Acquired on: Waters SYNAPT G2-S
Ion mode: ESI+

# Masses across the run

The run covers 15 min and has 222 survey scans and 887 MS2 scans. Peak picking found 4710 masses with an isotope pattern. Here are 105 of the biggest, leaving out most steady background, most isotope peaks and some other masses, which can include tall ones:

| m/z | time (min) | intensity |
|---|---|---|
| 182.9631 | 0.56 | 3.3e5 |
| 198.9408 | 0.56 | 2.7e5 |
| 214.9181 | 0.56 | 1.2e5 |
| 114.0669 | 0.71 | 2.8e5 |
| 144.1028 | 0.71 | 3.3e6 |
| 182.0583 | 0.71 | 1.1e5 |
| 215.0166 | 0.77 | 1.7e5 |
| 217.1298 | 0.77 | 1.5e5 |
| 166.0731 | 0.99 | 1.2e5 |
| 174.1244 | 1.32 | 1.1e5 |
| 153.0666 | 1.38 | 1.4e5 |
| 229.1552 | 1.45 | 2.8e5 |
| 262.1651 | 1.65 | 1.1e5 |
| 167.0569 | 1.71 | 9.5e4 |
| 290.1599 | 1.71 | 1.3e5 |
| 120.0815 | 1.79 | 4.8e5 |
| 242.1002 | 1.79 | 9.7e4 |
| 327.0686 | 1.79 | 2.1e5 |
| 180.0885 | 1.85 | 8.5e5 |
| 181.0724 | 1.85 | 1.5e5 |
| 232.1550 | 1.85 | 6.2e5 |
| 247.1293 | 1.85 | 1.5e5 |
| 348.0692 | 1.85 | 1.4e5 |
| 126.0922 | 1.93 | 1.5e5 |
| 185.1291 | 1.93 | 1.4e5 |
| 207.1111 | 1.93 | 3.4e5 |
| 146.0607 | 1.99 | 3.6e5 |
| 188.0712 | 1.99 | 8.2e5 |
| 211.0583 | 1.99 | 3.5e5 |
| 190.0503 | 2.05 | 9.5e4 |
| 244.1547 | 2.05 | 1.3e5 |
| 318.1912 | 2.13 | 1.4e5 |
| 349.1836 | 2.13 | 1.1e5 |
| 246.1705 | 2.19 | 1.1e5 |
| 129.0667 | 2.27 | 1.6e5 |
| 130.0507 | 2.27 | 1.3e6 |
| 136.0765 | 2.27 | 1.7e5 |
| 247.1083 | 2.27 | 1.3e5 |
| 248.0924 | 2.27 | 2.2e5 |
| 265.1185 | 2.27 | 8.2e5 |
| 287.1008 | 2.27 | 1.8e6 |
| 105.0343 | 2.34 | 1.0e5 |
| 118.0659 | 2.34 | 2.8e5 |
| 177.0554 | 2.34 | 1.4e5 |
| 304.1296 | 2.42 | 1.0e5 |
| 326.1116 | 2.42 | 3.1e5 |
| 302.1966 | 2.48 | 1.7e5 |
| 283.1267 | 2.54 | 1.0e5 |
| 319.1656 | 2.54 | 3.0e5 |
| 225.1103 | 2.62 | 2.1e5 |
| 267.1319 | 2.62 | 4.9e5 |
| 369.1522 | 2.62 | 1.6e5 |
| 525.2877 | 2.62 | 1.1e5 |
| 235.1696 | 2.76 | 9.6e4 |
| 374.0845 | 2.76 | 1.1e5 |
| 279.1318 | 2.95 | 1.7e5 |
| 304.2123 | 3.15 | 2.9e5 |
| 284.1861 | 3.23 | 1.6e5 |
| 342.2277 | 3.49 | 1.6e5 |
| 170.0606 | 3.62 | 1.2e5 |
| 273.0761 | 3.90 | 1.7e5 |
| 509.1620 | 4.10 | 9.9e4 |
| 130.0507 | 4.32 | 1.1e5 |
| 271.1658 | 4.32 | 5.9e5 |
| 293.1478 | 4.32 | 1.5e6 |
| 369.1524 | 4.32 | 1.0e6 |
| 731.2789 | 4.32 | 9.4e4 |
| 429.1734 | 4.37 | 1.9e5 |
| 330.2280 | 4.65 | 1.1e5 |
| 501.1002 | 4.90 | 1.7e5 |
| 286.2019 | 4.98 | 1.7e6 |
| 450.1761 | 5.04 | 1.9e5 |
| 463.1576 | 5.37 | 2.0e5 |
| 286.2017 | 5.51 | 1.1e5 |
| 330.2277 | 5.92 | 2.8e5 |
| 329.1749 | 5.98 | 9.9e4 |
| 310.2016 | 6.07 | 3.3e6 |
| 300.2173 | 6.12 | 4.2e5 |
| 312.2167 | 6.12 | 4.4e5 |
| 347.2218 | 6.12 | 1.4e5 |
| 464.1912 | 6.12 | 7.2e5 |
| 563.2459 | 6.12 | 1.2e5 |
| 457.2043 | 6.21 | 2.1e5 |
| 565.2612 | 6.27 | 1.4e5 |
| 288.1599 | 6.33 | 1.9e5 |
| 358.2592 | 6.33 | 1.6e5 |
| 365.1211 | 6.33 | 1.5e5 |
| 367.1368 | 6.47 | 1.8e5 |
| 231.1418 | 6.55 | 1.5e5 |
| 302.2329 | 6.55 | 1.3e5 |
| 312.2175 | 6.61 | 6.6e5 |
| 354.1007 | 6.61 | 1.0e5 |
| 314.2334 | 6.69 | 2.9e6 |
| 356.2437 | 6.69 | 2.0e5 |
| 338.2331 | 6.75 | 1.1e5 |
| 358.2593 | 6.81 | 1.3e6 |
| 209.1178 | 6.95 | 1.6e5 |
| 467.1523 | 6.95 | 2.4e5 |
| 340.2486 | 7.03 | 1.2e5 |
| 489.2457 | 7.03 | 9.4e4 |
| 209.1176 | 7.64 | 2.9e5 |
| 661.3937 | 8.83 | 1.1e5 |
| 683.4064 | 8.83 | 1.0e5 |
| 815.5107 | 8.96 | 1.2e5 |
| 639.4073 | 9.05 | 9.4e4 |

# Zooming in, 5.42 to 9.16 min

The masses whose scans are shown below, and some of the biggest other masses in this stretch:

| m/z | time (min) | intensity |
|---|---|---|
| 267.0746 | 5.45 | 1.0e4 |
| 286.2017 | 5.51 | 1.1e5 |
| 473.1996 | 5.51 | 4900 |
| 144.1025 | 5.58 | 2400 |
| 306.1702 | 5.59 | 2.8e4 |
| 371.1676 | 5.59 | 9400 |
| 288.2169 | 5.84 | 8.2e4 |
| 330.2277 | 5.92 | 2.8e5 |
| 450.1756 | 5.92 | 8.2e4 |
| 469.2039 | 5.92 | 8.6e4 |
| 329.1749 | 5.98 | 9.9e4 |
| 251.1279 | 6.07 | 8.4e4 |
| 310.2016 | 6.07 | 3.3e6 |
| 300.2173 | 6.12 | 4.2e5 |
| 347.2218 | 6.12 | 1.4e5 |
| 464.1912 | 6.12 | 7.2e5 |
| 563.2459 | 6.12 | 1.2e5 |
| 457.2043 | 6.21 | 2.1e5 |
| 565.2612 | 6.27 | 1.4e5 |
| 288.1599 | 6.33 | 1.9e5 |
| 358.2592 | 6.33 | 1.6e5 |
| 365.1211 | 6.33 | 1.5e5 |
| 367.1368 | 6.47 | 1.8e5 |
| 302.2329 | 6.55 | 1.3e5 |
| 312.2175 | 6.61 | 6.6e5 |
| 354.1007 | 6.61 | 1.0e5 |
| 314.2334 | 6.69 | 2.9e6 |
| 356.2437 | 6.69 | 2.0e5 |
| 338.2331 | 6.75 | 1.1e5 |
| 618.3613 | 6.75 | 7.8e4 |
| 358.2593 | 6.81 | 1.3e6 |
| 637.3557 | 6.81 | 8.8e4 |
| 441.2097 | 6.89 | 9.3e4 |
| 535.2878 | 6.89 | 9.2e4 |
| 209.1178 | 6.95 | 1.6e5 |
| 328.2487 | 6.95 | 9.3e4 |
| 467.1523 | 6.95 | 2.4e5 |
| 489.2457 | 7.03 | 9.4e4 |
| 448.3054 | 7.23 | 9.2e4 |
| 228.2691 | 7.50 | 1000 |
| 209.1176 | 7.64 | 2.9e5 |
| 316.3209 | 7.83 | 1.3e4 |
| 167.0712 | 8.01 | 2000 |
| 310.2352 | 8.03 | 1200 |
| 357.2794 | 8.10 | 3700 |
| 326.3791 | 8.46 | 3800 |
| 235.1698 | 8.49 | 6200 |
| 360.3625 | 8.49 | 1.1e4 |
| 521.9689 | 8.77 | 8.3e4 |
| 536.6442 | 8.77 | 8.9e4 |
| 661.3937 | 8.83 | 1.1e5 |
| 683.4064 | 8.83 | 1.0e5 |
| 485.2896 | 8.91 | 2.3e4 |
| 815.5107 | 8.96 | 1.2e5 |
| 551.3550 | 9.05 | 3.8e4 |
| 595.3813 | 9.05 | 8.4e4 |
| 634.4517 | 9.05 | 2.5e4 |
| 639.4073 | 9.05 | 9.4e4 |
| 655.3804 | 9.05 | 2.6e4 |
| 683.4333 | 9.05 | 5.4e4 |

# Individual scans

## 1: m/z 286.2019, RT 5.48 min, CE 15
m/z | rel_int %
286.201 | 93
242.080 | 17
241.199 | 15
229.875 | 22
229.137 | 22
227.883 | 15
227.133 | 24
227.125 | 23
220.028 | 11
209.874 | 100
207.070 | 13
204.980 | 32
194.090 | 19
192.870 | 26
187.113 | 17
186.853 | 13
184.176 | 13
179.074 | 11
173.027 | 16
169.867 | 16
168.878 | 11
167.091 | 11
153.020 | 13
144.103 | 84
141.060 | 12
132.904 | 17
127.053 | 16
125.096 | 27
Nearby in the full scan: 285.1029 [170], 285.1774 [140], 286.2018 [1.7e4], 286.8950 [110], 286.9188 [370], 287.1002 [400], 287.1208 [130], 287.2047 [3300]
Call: Best ion formula, uncertain: C15H28NO4+. This scan alone may not settle the call. Much of the strong signal is not assigned to this ion.

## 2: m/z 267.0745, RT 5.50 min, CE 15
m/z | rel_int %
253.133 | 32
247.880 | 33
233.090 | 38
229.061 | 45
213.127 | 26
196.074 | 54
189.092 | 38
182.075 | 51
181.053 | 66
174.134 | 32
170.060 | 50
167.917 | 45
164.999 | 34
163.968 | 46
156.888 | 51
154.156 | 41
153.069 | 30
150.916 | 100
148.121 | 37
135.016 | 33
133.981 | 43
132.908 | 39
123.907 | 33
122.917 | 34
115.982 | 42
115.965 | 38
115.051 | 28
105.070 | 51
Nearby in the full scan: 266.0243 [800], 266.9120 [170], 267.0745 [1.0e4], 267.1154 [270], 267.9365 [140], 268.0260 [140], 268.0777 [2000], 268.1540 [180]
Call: Best ion formula, uncertain: C13H12N2NaO3+. This scan alone may not settle the call. Much of the strong signal is not assigned to this ion.

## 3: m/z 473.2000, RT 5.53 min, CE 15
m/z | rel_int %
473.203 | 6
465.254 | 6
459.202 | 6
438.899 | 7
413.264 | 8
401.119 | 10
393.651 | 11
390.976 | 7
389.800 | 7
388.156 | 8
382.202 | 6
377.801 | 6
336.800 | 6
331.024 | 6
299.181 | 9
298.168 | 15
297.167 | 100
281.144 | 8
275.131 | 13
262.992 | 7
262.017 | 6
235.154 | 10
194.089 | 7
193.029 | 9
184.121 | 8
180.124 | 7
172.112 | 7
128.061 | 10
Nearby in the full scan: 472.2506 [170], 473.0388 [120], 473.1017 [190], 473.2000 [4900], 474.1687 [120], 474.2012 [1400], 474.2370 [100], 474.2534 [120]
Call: C20H34NaO11+; most likely C20H34O11 as [M+Na]+. No structure assigned. This scan alone may not settle the call.
Peaks: m/z 235.154 C11H23O5+; m/z 297.167 C14H26NaO5+ loss of C6H8O6; m/z 299.181 C14H28NaO5+ loss of C6H6O6; m/z 473.203 C20H34NaO11+ precursor

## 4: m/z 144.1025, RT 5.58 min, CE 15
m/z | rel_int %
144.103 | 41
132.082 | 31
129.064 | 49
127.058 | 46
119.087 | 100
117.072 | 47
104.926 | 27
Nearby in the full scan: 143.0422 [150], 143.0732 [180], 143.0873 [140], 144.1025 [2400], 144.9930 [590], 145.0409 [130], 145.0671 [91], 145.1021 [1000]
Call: Best ion formula, uncertain: C7H14NO2+. This scan alone may not settle the call. Much of the strong signal is not assigned to this ion.

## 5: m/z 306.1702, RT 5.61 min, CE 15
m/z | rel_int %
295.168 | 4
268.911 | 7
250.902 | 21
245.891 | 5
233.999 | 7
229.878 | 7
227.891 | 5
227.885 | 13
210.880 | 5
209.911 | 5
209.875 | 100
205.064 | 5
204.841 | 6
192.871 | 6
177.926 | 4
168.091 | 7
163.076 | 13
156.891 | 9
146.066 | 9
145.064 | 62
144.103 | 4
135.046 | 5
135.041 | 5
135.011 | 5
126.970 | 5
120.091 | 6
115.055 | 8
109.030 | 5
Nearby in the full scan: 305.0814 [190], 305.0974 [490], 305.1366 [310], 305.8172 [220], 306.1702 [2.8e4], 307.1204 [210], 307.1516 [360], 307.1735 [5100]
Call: Best ion formula, uncertain: C17H24NO4+. Much of the strong signal is not assigned to this ion.

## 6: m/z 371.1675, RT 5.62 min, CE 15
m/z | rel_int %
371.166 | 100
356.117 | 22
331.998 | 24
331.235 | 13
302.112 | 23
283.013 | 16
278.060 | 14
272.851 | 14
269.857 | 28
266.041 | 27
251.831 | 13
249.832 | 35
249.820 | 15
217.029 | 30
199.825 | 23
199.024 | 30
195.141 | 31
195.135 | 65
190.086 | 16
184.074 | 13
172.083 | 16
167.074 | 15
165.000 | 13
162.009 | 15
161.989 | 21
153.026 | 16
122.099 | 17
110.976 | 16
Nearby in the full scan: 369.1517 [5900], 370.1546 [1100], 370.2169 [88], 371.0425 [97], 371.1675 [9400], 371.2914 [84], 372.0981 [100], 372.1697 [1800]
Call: Best ion formula, uncertain: C16H28NaO8+. This scan alone may not settle the call. Much of the strong signal is not assigned to this ion.

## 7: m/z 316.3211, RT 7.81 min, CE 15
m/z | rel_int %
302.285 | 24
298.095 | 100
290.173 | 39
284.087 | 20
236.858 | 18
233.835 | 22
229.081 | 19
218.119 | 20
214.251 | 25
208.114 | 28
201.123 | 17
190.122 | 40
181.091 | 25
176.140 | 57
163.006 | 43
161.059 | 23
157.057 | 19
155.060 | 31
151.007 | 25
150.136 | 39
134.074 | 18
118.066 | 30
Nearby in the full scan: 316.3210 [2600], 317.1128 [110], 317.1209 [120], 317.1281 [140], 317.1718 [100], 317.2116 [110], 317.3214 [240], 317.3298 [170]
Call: Best ion formula, uncertain: C19H42NO2+. This scan alone may not settle the call. Much of the strong signal is not assigned to this ion.

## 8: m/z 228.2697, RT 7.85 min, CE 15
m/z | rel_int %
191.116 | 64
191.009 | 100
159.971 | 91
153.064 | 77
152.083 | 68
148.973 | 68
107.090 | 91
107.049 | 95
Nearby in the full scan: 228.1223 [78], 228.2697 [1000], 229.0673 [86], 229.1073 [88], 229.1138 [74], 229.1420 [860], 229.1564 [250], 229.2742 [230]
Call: Best ion formula, uncertain: C15H34N+. This scan alone may not settle the call. Much of the strong signal is not assigned to this ion. The spectrum may be mixed.

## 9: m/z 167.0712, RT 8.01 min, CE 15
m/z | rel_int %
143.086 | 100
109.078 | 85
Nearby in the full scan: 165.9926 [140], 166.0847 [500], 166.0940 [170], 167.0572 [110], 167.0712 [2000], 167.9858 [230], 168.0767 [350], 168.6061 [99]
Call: Ion formula C9H11O3+; adduct and structure open. This scan alone may not settle the call. Much of the strong signal is not assigned to this ion.

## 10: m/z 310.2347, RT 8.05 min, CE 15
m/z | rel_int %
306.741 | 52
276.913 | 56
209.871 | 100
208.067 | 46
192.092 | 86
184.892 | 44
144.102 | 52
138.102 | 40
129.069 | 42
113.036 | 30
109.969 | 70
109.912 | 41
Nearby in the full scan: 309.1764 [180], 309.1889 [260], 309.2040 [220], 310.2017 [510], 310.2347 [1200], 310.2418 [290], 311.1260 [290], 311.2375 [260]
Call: Best ion formula, uncertain: C16H33NNaO3+. This ion alone may not settle the call. Much of the strong signal is not assigned to this ion. The spectrum may be mixed.

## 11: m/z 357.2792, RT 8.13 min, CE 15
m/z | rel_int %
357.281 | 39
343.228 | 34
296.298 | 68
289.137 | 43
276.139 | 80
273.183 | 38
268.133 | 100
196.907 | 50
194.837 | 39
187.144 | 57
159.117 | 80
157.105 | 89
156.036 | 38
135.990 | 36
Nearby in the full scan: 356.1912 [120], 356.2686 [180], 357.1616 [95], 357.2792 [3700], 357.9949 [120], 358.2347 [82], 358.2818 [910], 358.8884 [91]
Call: Ion formula C24H37O2+; adduct and structure open. This scan alone may not settle the call. Much of the strong signal is not assigned to this ion.

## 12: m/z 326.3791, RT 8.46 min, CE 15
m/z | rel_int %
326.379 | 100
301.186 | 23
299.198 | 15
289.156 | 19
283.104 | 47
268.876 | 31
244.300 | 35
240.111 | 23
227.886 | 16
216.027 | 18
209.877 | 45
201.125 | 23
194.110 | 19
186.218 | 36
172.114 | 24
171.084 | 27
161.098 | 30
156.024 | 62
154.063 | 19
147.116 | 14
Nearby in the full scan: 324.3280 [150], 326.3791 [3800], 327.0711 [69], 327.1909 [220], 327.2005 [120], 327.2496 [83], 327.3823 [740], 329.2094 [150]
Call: Best ion formula, uncertain: C22H48N+. This scan alone may not settle the call. Much of the strong signal is not assigned to this ion.

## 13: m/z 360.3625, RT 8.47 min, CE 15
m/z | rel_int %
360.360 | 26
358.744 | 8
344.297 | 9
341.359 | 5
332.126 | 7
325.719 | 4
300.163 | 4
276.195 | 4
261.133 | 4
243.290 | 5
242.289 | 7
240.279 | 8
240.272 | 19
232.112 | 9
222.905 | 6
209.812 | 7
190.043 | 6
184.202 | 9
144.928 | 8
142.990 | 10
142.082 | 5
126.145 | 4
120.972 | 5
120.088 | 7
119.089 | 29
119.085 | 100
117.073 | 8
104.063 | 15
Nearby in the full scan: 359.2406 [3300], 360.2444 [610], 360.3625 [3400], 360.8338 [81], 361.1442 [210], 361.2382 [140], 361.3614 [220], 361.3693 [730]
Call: Best ion formula, uncertain: C25H46N+.
Peaks: m/z 119.085 C9H11+; m/z 360.360 C25H46N+ precursor

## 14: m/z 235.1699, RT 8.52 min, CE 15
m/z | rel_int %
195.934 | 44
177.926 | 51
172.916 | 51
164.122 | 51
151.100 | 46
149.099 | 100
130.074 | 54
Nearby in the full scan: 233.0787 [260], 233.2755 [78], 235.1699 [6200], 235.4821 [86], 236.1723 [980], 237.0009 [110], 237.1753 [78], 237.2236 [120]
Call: Best ion formula, uncertain: C15H23O2+. This scan alone may not settle the call. Much of the strong signal is not assigned to this ion.

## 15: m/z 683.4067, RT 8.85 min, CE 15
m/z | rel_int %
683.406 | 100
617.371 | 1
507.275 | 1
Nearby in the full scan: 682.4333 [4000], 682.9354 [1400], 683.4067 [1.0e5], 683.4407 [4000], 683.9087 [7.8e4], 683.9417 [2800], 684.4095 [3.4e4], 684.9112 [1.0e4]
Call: Reads as multiply charged ion. This ion alone may not settle the call.

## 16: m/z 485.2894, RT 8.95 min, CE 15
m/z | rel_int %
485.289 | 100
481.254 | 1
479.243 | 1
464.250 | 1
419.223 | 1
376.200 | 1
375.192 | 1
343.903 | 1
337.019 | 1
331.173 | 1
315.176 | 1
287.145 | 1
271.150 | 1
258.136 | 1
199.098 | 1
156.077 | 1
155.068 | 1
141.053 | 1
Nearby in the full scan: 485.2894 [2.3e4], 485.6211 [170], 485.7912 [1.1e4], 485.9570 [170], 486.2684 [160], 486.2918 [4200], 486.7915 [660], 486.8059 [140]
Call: Reads as multiply charged ion. This ion alone may not settle the call.

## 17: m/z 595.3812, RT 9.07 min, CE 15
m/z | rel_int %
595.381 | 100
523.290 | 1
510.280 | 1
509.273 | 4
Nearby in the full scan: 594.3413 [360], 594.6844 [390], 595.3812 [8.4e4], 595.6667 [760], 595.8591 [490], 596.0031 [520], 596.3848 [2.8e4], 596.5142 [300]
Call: Tentatively CCCCCCCCCc1ccc(OCCOCCOCCOCCOCCOCCOCCOCCO)cc1 (C31H56O9, [M+Na]+). This ion alone may not settle the call.
Peaks: m/z 509.273 C25H42NaO9+ loss of C6H14; m/z 523.290 C26H44NaO9+ loss of C5H12; m/z 595.381 C31H56NaO9+ precursor

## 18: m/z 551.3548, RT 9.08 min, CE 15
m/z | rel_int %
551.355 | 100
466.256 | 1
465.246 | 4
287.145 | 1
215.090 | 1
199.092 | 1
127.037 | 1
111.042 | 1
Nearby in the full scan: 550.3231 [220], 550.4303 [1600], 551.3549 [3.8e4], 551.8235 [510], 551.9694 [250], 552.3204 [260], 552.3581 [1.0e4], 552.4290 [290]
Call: C29H52NaO8+; most likely C29H52O8 as [M+Na]+. No structure assigned. Class: Benzene and substituted derivatives. This scan alone may not settle the call.
Peaks: m/z 111.042 C4H8NaO2+; m/z 127.037 C4H8NaO3+; m/z 465.246 C23H38NaO8+ loss of C6H14; m/z 551.355 C29H52NaO8+ precursor

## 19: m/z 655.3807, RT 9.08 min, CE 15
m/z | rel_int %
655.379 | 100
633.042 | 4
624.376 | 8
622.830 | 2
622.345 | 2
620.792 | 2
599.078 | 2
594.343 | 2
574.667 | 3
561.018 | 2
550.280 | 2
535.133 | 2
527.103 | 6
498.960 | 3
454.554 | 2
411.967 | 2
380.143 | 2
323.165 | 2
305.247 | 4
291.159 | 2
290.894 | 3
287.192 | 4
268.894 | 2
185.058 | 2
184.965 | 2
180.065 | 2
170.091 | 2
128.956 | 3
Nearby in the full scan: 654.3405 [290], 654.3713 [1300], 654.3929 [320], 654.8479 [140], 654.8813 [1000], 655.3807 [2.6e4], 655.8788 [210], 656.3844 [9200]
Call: Best ion formula, uncertain: C33H60KO10+. This ion alone may not settle the call.

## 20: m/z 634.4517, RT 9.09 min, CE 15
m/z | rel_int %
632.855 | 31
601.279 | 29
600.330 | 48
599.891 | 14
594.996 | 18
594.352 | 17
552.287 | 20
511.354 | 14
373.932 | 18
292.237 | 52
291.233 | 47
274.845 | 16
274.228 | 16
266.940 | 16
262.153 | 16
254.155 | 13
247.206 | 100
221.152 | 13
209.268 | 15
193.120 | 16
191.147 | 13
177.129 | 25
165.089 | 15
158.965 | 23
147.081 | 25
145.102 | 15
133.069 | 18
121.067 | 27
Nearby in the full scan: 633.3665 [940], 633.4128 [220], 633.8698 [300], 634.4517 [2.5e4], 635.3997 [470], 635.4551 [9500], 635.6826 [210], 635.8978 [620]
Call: Comes out with scan 19, and the two masses fit one molecule, C33H60O10, as [M+K]+ there and [M+NH4]+ here. Tentatively Nonoxynol-9, CCCCCCCCCc1ccc(OCCOCCOCCOCCOCCOCCOCCOCCOCCO)cc1 (C33H60O10, [M+NH4]+).

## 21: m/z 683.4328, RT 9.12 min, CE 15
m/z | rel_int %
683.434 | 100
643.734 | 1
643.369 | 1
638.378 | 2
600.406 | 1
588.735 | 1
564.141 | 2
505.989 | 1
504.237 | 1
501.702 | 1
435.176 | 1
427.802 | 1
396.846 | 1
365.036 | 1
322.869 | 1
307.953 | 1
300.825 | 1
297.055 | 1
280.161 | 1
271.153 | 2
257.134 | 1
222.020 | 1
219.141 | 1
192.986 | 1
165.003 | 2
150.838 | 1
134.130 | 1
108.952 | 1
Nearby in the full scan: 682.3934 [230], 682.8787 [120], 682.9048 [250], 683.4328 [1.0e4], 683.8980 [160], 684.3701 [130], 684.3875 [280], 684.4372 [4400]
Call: Best ion formula, uncertain: C37H63O11+. This scan alone may not settle the call.

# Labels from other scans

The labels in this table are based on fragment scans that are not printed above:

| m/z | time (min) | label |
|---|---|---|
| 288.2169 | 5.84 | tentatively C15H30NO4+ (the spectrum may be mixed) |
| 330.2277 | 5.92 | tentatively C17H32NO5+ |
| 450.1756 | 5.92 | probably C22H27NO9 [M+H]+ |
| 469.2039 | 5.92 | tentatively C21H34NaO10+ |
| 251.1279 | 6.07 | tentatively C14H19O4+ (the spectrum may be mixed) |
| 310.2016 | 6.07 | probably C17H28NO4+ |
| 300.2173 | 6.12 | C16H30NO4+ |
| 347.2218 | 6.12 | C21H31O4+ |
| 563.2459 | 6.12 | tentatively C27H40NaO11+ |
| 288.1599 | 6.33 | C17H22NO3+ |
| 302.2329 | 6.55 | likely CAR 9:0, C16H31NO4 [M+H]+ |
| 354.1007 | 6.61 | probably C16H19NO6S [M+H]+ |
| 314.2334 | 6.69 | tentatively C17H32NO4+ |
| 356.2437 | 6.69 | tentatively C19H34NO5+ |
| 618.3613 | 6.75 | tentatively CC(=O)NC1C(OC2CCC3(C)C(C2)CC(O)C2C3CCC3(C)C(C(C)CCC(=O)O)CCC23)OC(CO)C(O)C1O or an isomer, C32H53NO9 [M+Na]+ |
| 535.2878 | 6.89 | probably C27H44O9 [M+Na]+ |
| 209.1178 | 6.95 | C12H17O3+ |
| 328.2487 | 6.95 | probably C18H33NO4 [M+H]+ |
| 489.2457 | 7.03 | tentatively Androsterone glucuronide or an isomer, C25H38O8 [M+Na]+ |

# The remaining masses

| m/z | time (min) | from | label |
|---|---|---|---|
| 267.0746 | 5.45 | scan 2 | tentatively C13H12N2NaO3+ (the spectrum may be mixed) |
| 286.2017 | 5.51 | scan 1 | tentatively C15H28NO4+ (the spectrum may be mixed) |
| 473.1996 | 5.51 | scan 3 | probably C20H34O11 [M+Na]+ |
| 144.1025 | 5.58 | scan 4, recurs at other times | tentatively C7H14NO2+ (the spectrum may be mixed) (perhaps background, or a peak's tail) |
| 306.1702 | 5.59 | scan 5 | tentatively C17H24NO4+ (the spectrum may be mixed) |
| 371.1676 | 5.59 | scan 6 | tentatively C16H28NaO8+ (the spectrum may be mixed) |
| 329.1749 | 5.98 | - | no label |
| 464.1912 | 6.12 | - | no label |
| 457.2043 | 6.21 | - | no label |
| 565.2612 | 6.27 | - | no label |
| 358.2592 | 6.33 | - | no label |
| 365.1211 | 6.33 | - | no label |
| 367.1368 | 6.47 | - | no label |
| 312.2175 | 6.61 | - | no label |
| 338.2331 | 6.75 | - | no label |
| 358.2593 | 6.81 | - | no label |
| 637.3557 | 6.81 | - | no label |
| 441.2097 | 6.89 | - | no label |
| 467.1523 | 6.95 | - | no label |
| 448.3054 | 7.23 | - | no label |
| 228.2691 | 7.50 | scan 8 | tentatively C15H34N+ (the spectrum may be mixed) |
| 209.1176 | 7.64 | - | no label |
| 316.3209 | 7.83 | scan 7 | tentatively C19H42NO2+ (the spectrum may be mixed) |
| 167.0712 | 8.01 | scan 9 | probably C9H11O3+ (the spectrum may be mixed) |
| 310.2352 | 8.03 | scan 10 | tentatively C16H33NNaO3+ (the spectrum may be mixed) |
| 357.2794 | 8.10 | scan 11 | probably C24H37O2+ (the spectrum may be mixed) |
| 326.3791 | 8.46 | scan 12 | tentatively C22H48N+ (the spectrum may be mixed) |
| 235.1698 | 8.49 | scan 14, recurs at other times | tentatively C15H23O2+ (the spectrum may be mixed) (perhaps background, or a peak's tail) |
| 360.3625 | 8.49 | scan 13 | tentatively C25H46N+ |
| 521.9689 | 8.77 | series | likely a PEG-type polymer or detergent, in a series 44.026 Da apart in neutral mass |
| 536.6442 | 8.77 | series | likely a PEG-type polymer or detergent, in a series 44.026 Da apart in neutral mass |
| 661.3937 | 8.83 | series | likely a PEG-type polymer or detergent, in a series 44.026 Da apart in neutral mass |
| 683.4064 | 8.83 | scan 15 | probably a multiply charged ion, in a PEG-type series, so probably a contaminant |
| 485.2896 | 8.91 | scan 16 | probably a multiply charged ion, in a PEG-type series, so probably a contaminant |
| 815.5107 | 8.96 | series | likely a PEG-type polymer or detergent, in a series 44.026 Da apart in neutral mass |
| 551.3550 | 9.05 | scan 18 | probably C29H52O8 [M+Na]+, in a PEG-type series, so probably a contaminant |
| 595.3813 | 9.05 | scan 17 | tentatively CCCCCCCCCc1ccc(OCCOCCOCCOCCOCCOCCOCCOCCO)cc1, C31H56O9 [M+Na]+, usually a lab contaminant |
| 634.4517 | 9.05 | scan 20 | tentatively Nonoxynol-9, C33H60O10 [M+NH4]+, usually a lab contaminant |
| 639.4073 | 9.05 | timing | probably [M+Na]+ of the molecule that gives 634.4517 (tentatively Nonoxynol-9), usually a lab contaminant |
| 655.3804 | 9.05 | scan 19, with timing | probably [M+K]+ of the molecule that gives 634.4517 (tentatively Nonoxynol-9), usually a lab contaminant |
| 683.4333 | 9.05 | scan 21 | tentatively C37H63O11+, in a PEG-type series, so probably a contaminant |

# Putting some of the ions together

- At 9.05 min, 3 masses probably come from one molecule, tentatively Nonoxynol-9 (C33H60O10), usually a lab contaminant: 634.4517 [M+NH4]+, 639.4073 [M+Na]+ and 655.3804 [M+K]+.